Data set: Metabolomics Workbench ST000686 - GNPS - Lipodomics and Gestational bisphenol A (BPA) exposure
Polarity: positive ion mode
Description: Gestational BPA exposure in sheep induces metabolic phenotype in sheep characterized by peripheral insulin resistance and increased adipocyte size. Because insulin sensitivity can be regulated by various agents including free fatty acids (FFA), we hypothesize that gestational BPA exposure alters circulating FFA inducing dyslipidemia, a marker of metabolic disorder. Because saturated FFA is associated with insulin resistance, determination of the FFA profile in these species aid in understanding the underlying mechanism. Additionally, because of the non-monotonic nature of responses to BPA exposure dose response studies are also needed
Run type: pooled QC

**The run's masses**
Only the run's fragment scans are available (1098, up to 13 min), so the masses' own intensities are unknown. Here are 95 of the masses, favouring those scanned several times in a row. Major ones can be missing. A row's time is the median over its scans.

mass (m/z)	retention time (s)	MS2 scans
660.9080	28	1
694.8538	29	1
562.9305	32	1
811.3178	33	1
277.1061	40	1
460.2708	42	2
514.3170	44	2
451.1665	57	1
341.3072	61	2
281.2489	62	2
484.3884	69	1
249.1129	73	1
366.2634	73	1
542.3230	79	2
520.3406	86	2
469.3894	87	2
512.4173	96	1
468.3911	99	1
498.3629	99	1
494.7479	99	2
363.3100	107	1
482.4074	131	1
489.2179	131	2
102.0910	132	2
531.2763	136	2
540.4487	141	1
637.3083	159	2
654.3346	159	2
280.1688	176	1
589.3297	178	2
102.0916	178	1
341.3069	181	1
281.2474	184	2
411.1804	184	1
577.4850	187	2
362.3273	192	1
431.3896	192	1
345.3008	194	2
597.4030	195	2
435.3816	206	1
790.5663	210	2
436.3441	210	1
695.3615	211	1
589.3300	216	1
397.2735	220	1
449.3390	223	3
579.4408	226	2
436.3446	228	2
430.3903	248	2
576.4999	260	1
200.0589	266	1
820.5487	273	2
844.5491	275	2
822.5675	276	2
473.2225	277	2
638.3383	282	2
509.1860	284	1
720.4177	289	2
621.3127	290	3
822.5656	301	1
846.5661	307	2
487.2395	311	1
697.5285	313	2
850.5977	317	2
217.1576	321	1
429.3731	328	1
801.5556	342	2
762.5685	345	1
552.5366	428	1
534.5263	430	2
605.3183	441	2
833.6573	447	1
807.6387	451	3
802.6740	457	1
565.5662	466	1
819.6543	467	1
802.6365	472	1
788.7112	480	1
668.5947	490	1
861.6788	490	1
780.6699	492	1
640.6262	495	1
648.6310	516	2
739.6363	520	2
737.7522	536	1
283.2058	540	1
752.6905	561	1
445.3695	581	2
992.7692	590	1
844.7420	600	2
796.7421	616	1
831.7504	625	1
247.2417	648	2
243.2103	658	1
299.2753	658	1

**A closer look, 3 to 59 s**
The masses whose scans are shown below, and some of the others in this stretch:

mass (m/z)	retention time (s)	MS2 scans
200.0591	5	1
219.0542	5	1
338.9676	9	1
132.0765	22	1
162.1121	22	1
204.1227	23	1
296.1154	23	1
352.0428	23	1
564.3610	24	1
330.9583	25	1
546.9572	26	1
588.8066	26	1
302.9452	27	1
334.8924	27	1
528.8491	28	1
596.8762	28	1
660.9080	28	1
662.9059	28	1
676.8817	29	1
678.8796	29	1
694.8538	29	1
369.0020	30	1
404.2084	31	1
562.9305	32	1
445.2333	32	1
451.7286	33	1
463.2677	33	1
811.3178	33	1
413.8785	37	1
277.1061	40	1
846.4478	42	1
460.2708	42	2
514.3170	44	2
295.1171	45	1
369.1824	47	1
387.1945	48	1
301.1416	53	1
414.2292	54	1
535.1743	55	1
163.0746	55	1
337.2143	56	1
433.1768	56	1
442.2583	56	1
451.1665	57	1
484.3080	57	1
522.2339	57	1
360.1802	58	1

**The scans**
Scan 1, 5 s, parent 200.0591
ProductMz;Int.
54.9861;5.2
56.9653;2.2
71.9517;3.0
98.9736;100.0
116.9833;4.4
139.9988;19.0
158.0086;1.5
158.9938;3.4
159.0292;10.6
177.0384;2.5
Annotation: Likely calcium adduct ion: CaC7H14NO3+.

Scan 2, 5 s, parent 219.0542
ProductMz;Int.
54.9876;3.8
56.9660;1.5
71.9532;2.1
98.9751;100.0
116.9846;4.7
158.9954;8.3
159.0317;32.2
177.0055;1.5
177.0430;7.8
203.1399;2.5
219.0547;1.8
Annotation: Likely metal adduct ion.

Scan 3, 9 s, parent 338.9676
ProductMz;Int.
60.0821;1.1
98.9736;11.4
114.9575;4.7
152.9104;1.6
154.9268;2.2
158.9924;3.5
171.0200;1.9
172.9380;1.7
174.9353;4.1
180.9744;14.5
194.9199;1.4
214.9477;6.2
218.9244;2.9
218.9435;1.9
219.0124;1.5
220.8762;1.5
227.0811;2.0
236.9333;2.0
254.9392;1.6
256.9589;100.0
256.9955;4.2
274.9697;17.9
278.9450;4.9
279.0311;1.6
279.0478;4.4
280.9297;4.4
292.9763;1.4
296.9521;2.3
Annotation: Likely inorganic or metal-containing ion.

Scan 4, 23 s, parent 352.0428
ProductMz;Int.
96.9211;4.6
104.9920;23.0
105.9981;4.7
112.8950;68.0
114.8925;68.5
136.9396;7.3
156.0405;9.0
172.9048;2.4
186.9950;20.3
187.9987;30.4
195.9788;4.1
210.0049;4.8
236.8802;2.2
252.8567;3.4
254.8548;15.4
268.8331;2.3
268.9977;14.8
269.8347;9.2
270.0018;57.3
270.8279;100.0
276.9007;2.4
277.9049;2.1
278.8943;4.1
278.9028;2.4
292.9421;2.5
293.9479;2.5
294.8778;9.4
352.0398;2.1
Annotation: Best ion formula, uncertain: C14H14N3O4S2+. Much of the strong signal is not assigned to this ion.

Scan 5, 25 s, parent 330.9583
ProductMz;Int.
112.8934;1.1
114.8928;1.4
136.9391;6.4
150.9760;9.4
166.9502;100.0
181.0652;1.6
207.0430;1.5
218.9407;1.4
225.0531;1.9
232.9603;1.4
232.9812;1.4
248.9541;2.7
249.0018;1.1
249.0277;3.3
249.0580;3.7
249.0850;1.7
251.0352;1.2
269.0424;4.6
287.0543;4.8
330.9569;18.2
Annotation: Likely inorganic or metal-containing ion.

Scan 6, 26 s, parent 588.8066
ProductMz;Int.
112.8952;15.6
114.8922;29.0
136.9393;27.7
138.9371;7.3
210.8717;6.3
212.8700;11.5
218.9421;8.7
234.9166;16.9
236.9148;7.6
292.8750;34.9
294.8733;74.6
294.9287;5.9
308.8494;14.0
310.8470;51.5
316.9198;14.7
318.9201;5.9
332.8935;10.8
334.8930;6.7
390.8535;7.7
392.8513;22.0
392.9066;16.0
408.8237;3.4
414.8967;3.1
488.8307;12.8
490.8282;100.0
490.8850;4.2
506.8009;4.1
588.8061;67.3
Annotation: Likely inorganic or metal-containing ion.

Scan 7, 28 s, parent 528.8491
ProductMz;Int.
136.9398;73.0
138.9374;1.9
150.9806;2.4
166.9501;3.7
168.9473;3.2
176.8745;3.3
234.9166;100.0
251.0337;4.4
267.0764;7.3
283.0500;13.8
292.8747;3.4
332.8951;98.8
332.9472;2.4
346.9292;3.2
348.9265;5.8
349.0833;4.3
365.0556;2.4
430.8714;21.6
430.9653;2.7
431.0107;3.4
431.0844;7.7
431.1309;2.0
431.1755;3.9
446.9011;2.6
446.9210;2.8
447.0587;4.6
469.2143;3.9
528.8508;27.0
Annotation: Likely inorganic or metal-containing ion.

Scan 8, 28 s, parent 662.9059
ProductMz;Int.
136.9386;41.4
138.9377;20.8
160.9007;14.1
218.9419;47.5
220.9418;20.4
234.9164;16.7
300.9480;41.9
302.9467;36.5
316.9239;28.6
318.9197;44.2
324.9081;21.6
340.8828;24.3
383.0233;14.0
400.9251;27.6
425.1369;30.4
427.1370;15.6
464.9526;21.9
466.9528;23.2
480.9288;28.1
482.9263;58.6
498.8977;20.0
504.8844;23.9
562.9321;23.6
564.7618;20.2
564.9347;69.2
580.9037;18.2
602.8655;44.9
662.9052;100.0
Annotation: Likely inorganic or metal-containing ion.

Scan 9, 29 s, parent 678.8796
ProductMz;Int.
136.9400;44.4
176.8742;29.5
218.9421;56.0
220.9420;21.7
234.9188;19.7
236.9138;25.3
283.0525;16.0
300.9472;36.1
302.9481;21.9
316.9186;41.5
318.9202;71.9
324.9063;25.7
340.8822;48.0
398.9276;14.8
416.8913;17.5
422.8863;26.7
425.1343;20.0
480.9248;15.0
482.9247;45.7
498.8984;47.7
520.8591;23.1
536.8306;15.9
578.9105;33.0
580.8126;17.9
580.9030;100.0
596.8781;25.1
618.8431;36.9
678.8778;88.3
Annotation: Likely inorganic or metal-containing ion.

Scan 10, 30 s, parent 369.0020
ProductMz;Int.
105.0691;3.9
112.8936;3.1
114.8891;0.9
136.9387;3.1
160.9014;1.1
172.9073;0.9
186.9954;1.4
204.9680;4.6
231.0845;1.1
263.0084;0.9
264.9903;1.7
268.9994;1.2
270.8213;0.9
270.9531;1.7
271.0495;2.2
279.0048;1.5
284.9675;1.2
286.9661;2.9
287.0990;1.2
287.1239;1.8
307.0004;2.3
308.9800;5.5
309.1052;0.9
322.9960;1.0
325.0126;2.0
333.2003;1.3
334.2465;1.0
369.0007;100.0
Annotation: Losses from the precursor: CO2 to 325.0126, CH2O2 to 322.9960, C2H4O2 to 308.9800. No confident formula. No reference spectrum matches.

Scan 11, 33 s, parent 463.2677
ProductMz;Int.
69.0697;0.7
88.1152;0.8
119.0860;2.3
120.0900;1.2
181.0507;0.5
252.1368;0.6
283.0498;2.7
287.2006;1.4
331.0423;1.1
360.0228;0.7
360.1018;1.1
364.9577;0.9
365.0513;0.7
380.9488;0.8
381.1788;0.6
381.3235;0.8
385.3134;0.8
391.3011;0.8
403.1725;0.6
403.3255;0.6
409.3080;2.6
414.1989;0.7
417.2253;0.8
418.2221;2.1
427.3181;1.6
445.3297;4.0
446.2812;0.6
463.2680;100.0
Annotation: Losses from the precursor: C2H6O to 417.2253. Low-mass fragments fit 119.0860 C9H11+, 69.0697 C5H9+. No confident formula. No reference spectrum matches.

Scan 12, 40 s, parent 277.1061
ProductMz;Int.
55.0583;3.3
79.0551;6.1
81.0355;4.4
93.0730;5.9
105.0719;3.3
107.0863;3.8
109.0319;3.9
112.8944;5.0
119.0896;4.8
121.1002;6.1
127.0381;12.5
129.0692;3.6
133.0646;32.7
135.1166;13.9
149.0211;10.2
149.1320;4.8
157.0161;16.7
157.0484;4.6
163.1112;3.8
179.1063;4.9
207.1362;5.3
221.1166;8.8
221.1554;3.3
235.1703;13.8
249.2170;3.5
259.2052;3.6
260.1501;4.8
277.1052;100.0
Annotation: Best ion formula, uncertain: C15H17O5+. This scan alone may not settle the call.

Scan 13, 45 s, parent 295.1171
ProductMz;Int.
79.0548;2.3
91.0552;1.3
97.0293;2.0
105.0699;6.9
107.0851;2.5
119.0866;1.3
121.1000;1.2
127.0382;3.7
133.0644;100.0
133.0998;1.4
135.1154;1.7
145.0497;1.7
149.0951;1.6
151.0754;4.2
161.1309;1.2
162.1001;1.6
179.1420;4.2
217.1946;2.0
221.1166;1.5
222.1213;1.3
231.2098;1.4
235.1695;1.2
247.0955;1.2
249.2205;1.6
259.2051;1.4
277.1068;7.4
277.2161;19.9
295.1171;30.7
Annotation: Best ion formula, uncertain: C15H19O6+. This scan alone may not settle the call.
Peak assignments:
  m/z 295.1171 precursor
  m/z 277.1068 C15H17O5+ loss of H2O
  m/z 179.1420 C12H19O+
  m/z 151.0754 C9H11O2+
  m/z 133.0644 C9H9O+
  m/z 105.0699 C8H9+

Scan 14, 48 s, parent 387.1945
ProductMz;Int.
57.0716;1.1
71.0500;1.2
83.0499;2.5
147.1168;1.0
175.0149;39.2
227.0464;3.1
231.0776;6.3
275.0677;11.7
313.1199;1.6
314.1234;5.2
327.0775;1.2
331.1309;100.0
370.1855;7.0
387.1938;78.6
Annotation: Best ion formula, uncertain: C21H27N2O5+. Another ion of the same compound would help confirm this.
Peak assignments:
  m/z 387.1938 precursor
  m/z 331.1309 C17H19N2O5+ loss of C4H8
  m/z 275.0677 C13H11N2O5+
  m/z 231.0776 C12H11N2O3+

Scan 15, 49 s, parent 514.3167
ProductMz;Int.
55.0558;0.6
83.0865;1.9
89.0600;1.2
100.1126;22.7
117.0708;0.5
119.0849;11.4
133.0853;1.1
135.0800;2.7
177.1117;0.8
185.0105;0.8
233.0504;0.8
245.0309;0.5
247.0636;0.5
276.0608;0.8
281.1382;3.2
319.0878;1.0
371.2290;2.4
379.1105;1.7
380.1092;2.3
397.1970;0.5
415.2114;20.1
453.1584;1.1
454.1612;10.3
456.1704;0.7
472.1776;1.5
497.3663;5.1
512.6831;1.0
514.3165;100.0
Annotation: Low-mass fragments fit 100.1126 C6H14N+, 89.0600 C4H9O2+, 83.0865 C6H11+. Formula candidates: C30H44NO6+ 0.12. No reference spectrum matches.

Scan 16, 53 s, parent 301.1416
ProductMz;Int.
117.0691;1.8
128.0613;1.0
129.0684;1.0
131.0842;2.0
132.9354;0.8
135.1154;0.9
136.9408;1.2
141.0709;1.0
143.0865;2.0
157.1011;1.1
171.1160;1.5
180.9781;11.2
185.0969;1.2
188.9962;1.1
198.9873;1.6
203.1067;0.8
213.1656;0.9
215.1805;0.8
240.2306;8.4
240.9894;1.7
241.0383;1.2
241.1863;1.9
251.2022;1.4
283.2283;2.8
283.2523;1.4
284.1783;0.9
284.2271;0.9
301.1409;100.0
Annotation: Best ion formula, uncertain: C16H22NaO4+. This spectrum alone may not be enough to confirm it.

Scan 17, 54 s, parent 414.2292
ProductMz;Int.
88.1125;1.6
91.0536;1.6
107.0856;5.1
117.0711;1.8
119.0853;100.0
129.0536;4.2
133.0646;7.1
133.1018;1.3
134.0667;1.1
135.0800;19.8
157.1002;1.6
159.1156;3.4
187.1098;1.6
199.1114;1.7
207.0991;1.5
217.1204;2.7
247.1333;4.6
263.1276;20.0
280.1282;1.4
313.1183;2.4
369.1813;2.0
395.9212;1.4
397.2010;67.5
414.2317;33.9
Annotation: C24H32NO5+; most likely C24H28O5 as [M+NH4]+. No structure assigned.
Peak assignments:
  m/z 414.2317 precursor
  m/z 397.2010 C24H29O5+ loss of NH3
  m/z 263.1276 C15H19O4+
  m/z 247.1333 C15H19O3+
  m/z 135.0800 C9H11O+
  m/z 133.0646 C9H9O+
  m/z 129.0536 C6H9O3+
  m/z 119.0853 C9H11+
  m/z 107.0856 C8H11+

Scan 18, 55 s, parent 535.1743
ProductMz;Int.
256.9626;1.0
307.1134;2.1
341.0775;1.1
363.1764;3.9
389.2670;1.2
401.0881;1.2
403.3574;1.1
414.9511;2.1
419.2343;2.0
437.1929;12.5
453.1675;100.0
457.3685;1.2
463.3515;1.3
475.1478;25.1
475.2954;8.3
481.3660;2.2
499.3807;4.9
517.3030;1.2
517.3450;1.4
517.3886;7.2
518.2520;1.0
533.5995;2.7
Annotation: Losses from the precursor: C2H4O2 to 475.1478, H3PO4 to 437.1929. No confident formula. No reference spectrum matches.

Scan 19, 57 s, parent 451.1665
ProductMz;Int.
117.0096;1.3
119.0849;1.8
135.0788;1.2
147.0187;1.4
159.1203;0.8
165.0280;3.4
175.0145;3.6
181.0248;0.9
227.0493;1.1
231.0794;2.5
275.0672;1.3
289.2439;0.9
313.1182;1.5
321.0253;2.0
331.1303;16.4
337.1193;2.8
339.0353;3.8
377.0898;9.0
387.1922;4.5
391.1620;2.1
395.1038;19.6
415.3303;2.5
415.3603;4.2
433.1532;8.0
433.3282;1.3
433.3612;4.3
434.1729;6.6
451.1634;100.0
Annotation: Losses from the precursor: H2O to 433.1532, C4H8 to 395.1038. No confident formula. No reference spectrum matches.

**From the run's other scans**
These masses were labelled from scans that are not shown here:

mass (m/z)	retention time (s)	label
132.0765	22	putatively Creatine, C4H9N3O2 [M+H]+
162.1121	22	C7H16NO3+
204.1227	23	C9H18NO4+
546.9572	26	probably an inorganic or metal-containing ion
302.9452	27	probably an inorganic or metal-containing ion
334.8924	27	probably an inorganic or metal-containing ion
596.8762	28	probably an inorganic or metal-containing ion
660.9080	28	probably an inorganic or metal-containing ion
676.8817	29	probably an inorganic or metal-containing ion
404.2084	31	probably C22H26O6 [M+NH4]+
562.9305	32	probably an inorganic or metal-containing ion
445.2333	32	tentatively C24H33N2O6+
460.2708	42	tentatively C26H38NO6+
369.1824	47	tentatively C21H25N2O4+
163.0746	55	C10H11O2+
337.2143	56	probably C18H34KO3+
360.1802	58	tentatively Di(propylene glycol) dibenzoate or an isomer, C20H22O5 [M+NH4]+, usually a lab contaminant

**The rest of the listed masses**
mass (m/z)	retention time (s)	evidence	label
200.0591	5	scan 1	probably a calcium adduct ion
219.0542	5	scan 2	probably a metal adduct ion
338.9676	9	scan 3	probably an inorganic or metal-containing ion
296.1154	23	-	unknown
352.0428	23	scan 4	tentatively C14H14N3O4S2+ (the spectrum may be mixed)
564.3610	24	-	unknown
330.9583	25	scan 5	probably an inorganic or metal-containing ion
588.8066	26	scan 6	probably an inorganic or metal-containing ion
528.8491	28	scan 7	probably an inorganic or metal-containing ion
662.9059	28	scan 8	probably an inorganic or metal-containing ion
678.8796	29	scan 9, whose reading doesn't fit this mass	unknown
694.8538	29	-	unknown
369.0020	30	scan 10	unknown
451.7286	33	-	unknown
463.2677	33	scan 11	unknown
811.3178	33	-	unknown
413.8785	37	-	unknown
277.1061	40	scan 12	tentatively C15H17O5+
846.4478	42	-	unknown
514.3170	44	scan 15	unknown
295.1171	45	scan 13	tentatively C15H19O6+
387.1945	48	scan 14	tentatively C21H27N2O5+
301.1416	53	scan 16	tentatively C16H22NaO4+
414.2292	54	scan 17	probably C24H28O5 [M+NH4]+
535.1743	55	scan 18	unknown
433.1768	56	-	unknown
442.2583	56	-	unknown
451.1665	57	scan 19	unknown
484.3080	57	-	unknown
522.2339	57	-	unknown